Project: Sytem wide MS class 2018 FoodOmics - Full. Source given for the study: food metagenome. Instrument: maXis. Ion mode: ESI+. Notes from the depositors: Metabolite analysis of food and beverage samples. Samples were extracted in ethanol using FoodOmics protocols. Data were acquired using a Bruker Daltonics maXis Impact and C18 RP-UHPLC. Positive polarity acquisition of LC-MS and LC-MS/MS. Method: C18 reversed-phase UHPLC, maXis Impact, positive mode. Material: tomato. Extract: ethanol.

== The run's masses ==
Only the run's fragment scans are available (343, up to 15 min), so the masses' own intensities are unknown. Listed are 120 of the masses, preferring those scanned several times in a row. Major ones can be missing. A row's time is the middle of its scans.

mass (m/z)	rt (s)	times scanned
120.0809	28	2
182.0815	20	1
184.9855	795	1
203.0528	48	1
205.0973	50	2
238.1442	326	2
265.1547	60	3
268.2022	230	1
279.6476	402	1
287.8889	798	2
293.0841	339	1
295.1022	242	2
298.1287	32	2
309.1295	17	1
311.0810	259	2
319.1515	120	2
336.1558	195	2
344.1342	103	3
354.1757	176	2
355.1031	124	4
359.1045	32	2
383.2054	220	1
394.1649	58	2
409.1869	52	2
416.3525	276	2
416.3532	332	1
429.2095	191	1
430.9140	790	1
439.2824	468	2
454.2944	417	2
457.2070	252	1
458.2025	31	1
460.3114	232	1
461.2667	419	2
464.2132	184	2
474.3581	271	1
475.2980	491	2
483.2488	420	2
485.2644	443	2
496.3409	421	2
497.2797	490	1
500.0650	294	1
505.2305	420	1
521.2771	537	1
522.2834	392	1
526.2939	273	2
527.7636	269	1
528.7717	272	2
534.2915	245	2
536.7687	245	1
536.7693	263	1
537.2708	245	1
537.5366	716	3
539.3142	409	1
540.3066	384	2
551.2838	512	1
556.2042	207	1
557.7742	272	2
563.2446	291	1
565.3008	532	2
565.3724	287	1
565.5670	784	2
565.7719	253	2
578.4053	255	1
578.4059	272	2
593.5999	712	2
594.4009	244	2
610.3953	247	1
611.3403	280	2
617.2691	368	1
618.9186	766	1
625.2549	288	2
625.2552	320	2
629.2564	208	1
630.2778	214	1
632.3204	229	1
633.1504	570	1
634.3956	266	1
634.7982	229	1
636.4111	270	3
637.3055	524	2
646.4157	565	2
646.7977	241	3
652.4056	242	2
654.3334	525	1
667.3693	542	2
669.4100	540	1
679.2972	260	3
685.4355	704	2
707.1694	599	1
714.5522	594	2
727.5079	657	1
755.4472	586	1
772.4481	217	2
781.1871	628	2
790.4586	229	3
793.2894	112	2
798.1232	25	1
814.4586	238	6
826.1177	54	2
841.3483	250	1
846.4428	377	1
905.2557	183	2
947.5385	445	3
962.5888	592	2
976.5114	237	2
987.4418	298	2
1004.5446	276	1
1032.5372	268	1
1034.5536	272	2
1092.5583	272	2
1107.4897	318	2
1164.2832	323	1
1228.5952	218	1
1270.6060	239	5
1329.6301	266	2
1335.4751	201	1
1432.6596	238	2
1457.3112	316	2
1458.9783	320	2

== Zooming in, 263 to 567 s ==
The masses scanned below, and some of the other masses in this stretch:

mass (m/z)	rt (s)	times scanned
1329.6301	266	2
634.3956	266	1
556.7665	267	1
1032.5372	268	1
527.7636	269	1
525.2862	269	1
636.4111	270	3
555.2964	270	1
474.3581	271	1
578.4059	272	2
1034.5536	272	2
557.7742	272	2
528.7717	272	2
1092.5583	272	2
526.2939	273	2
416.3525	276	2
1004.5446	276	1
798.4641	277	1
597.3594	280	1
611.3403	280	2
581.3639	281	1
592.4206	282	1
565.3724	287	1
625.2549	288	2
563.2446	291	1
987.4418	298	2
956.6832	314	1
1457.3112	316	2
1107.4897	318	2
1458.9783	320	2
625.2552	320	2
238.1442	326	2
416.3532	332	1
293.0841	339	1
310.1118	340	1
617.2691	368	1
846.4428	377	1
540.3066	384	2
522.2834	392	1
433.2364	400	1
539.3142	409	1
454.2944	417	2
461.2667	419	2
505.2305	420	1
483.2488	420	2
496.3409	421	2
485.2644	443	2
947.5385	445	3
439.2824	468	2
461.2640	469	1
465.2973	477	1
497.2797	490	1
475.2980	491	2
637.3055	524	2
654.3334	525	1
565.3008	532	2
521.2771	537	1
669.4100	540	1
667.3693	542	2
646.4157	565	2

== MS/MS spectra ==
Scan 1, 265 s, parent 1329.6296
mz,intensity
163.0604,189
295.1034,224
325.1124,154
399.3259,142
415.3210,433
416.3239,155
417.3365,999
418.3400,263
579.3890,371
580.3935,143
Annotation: Tentative composition C61H101O31+.

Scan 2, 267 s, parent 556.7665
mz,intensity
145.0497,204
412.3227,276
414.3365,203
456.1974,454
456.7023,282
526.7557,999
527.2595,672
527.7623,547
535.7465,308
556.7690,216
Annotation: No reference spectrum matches. Formula: undetermined. Losses from the precursor: CH2O to 526.7557.

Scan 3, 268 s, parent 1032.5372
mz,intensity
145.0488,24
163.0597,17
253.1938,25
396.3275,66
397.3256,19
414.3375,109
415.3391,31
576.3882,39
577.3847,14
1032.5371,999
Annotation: Likely formula C50H81NO21 ([M+H]+, ion C50H82NO21+).
Chance of each structure for C50H81NO21 [M+H]+: Dehydrotomatine, CC1CCC2(NC1)OC1CC3C4CC=C5CC(OC6OC(CO)C(OC7OC(CO)C(O)C(OC8OCC(O)C(O)C8O)C7OC7OC(CO)C(O)C(O)C7O)C(O)C6O)CCC5(C)C4CCC3(C)C1C2C 0.29 | CC1CCC2(C)C(=NC1)OC1CC3C4CCC5CC(OC6OC(CO)C(OC7OC(CO)C(O)C(OC8OCC(O)C(O)C8O)C7OC7OC(CO)C(O)C(O)C7O)C(O)C6O)CCC5(C)C4CCC3(C)C12 0.09 | CC1CC(O)C2C(C)C3C(CC4C5CC=C6CC(OC7OC(CO)C(OC8OC(CO)C(O)C(OC9OCC(O)C(O)C9O)C8OC8OC(CO)C(O)C(O)C8O)C(O)C7O)CCC6(C)C5CCC43C)N2C1 0.06 | other 0.56

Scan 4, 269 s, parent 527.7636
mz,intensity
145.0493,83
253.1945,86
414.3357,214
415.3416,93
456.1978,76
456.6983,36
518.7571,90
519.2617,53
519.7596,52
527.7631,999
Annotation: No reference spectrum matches. Formula: undetermined.

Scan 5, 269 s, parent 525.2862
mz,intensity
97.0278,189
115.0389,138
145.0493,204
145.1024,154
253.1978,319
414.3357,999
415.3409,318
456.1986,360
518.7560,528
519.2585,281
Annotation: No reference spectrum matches. Formula: undetermined. Fragments with one fitting formula: 115.0389 C5H7O3+.

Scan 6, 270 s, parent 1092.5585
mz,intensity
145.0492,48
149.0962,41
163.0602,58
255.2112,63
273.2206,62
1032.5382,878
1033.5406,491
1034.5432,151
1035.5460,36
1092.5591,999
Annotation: Tentative composition C52H86NO23+.
Chance of each structure for C52H85NO23 [M+H]+: CC(=O)OC1CC(C)CNC12OC1CC3C4CCC5CC(OC6OC(CO)C(OC7OC(CO)C(O)C(OC8OCC(O)C(O)C8O)C7OC7OC(CO)C(O)C(O)C7O)C(O)C6O)CCC5(C)C4CCC3(C)C1C2C 0.40 | other 0.60

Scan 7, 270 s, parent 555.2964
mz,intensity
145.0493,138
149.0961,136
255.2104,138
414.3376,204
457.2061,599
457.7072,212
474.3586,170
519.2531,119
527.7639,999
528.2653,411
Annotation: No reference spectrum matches. Formula: undetermined.

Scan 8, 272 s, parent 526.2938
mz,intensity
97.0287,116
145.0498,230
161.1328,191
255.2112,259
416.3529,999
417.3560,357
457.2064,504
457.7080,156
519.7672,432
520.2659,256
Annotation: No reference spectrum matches. Formula: undetermined. Fragments with one fitting formula: 161.1328 C12H17+, 97.0287 C5H5O2+.

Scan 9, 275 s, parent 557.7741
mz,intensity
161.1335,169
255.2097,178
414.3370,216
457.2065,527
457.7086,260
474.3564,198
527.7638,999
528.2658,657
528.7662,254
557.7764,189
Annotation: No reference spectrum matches. Formula: undetermined. Losses from the precursor: CH2O to 527.7638. Fragments with one fitting formula: 161.1335 C12H17+.

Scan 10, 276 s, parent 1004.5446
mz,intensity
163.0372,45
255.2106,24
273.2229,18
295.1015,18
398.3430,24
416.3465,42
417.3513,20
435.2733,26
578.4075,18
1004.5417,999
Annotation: Likely formula C49H81NO20 ([M+H]+, ion C49H82NO20+). Likely class: Steroids and steroid derivatives.

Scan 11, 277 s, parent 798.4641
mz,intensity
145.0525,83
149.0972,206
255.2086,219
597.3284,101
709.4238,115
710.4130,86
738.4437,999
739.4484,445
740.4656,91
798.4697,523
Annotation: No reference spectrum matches. Formula: undetermined. Losses from the precursor: C2H4O2 to 738.4437.

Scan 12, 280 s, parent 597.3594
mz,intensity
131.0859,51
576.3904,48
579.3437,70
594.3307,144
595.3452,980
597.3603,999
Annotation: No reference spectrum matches. Tentative formulas, best first: C39H49O5+ 0.20. Fragments with one fitting formula: 131.0859 C10H11+.

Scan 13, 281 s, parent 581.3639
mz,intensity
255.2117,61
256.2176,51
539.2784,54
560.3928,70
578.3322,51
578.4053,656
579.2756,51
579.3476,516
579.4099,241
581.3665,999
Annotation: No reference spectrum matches. Formula: undetermined.

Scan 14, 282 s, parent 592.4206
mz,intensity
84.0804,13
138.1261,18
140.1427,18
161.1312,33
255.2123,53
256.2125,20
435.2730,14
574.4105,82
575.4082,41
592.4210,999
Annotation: Tentative composition C34H58NO7+. This scan alone may not settle the call.
Chance of each structure for C34H57NO7 [M+H]+: CC(C)CCCC(C)C1CCC2C3CC=C4CC(OC(=O)OCC5OC(O)C(N)C(O)C5O)CCC4(C)C3CCC12C 0.15 | CC(CCC(=O)OCC(=O)OC(C)(C)C1CCNCC1)C1CCC2C3C(O)CC4CC(O)CCC4(C)C3CC(O)C12C 0.05 | Myxovirescin R, CCCC1OC(=O)C(C)=CC(C)CCCCC(=O)CCCC(CC)C=CC=C(C)CCC(O)C(O)CC(O)CNC1=O 0.03 | other 0.77

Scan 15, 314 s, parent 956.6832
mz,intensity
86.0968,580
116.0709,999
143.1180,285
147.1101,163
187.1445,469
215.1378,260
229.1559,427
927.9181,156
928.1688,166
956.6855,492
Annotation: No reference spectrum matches. Formula: undetermined. Fragments with one fitting formula: 116.0709 C5H10NO2+, 86.0968 C5H12N+. Often a marker: 86.0968 (leucine or isoleucine immonium); isomers are possible.

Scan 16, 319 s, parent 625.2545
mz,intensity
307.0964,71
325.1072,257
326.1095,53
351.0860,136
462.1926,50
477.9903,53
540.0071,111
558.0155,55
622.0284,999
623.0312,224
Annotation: Composition C36H37N2O8+; not identified further. Some main peaks are unassigned, so the spectrum may be mixed.

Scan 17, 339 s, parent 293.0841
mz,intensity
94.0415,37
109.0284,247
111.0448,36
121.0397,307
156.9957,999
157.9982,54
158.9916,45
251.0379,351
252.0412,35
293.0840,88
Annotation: C15H16O4S, seen as [M+H]+; assigned to 4-((4-Isopropoxyphenyl)sulfonyl)phenol, CC(C)Oc1ccc(S(=O)(=O)c2ccc(O)cc2)cc1. Likely class: Benzene and substituted derivatives.
Chance of each structure for C15H16O4S [M+H]+: 4-((4-Isopropoxyphenyl)sulfonyl)phenol, CC(C)Oc1ccc(S(=O)(=O)c2ccc(O)cc2)cc1 0.90 | other 0.10

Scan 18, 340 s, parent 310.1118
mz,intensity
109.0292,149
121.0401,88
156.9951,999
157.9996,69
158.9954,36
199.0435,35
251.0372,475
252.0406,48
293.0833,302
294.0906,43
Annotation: Comes out with scan 17, and the two masses fit one molecule, C15H16O4S, as [M+H]+ there and [M+NH4]+ here. [M+NH4]+ of C15H16O4S; best candidate, uncertain: 4-((4-Isopropoxyphenyl)sulfonyl)phenol, CC(C)Oc1ccc(S(=O)(=O)c2ccc(O)cc2)cc1. Likely class: Benzene and substituted derivatives.
Chance of each structure for C15H16O4S [M+NH4]+: 4-((4-Isopropoxyphenyl)sulfonyl)phenol, CC(C)Oc1ccc(S(=O)(=O)c2ccc(O)cc2)cc1 0.59 | other 0.41

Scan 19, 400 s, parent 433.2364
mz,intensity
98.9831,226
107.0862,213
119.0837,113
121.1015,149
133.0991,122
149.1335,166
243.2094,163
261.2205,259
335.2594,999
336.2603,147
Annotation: A weak lead: LPA 18:3, C21H37O7P, [M+H]+.

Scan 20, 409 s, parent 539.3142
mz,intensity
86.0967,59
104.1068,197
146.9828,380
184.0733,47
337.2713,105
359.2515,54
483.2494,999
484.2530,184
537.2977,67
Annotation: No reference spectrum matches. Formula: undetermined. Losses from the precursor: C4H8 to 483.2494. Fragments with one fitting formula: 104.1068 C5H14NO+, 86.0967 C5H12N+. Often a marker: 104.1068 (choline); isomers are possible.

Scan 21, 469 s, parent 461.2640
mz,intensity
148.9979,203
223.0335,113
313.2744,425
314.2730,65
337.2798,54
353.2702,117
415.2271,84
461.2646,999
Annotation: Tentatively CCCCCCCCCCCCCCCC(=O)OCC(O)COP(=O)(O)OCC or a related isomer (C21H43O7P, [M+Na]+). Likely class: Glycerophospholipids.

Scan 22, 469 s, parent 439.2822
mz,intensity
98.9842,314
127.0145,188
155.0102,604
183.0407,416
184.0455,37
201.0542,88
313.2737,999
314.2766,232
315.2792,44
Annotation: Elutes with scan 21, and the two masses fit one molecule, C21H43O7P, as [M+Na]+ there and [M+H]+ here. Tentatively CCCCCCCCCCCCCCCC(=O)OCC(O)COP(=O)(O)OCC or a related isomer (C21H43O7P, [M+H]+).

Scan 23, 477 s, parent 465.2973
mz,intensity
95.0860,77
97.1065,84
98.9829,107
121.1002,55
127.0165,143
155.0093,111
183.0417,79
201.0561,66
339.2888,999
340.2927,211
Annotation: Likely formula C23H45O7P ([M+H]+, ion C23H46O7P+). Another ion of the same compound would help confirm this.

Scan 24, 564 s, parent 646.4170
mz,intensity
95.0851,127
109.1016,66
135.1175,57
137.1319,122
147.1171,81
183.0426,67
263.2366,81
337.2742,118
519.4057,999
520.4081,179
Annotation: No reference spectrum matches. Formula: undetermined. Fragments with one fitting formula: 147.1171 C11H15+, 137.1319 C10H17+, 135.1175 C10H15+, 109.1016 C8H13+, 95.0851 C7H11+.

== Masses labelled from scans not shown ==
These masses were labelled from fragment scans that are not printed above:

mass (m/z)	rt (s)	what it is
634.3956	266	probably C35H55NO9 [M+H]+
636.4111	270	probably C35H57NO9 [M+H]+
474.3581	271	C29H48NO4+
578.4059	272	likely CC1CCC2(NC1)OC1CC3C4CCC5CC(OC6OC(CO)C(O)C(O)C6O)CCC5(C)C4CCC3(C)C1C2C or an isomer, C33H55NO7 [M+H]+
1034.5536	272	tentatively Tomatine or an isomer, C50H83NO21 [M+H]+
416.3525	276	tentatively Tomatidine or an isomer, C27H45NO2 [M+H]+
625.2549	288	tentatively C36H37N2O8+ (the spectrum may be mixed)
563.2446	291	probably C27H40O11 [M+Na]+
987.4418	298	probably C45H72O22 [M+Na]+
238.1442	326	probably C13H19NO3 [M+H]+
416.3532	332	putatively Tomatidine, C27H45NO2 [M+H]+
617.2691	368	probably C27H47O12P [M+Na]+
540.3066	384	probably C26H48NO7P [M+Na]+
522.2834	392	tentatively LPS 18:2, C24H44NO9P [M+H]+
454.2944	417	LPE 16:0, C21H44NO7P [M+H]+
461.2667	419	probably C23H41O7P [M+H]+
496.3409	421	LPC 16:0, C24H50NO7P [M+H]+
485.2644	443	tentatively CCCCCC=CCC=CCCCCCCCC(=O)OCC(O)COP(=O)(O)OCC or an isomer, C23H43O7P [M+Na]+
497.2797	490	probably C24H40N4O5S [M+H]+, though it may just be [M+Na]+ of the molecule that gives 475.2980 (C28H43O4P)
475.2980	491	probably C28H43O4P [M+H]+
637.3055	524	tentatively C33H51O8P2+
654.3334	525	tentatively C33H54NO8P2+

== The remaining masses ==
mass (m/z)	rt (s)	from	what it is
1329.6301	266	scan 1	tentatively C61H101O31+
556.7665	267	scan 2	not assigned
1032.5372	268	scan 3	probably C50H81NO21 [M+H]+
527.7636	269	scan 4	not assigned
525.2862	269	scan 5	not assigned
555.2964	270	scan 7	not assigned
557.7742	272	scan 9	not assigned
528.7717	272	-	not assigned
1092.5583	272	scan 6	tentatively C52H86NO23+
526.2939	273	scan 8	not assigned
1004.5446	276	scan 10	probably C49H81NO20 [M+H]+
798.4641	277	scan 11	not assigned
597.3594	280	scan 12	not assigned
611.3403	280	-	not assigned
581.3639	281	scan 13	not assigned
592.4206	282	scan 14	tentatively C34H58NO7+
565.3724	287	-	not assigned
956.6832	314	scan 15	not assigned
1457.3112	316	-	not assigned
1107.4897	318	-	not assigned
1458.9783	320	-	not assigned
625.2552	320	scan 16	probably C36H37N2O8+ (the spectrum may be mixed)
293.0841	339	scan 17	4-((4-Isopropoxyphenyl)sulfonyl)phenol, C15H16O4S [M+H]+, usually a lab contaminant
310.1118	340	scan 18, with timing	probably [M+NH4]+ of the molecule that gives 293.0841 (4-((4-Isopropoxyphenyl)sulfonyl)phenol), usually a lab contaminant
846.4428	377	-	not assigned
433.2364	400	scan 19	tentatively LPA 18:3, C21H37O7P [M+H]+
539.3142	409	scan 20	not assigned
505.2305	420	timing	probably [M+2Na-H]+ of the molecule that gives 461.2667 (C23H41O7P)
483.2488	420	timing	probably [M+Na]+ of the molecule that gives 461.2667 (C23H41O7P)
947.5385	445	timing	probably [2M+Na]+ of the molecule that gives 485.2644 (tentatively CCCCCC=CCC=CCCCCCCCC(=O)OCC(O)COP(=O)(O)OCC or an isomer)
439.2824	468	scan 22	tentatively CCCCCCCCCCCCCCCC(=O)OCC(O)COP(=O)(O)OCC or an isomer, C21H43O7P [M+H]+
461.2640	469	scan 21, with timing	probably [M+Na]+ of the molecule that gives 439.2824 (tentatively CCCCCCCCCCCCCCCC(=O)OCC(O)COP(=O)(O)OCC or an isomer)
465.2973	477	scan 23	probably C23H45O7P [M+H]+
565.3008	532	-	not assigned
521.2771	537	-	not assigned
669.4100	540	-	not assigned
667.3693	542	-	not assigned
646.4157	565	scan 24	not assigned

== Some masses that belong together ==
- At 339 s, 2 masses probably come from one molecule, 4-((4-Isopropoxyphenyl)sulfonyl)phenol (C15H16O4S), usually a lab contaminant: 293.0841 [M+H]+ and 310.1118 [M+NH4]+.
- At 419 s, 3 masses probably come from one molecule, C23H41O7P: 461.2667 [M+H]+, 483.2488 [M+Na]+ and 505.2305 [M+2Na-H]+.
- At 443 s, 2 masses probably come from one molecule, tentatively CCCCCC=CCC=CCCCCCCCC(=O)OCC(O)COP(=O)(O)OCC or an isomer (C23H43O7P): 485.2644 [M+Na]+ and 947.5385 [2M+Na]+.
- At 468 s, 2 masses probably come from one molecule, tentatively CCCCCCCCCCCCCCCC(=O)OCC(O)COP(=O)(O)OCC or an isomer (C21H43O7P): 439.2824 [M+H]+ and 461.2640 [M+Na]+.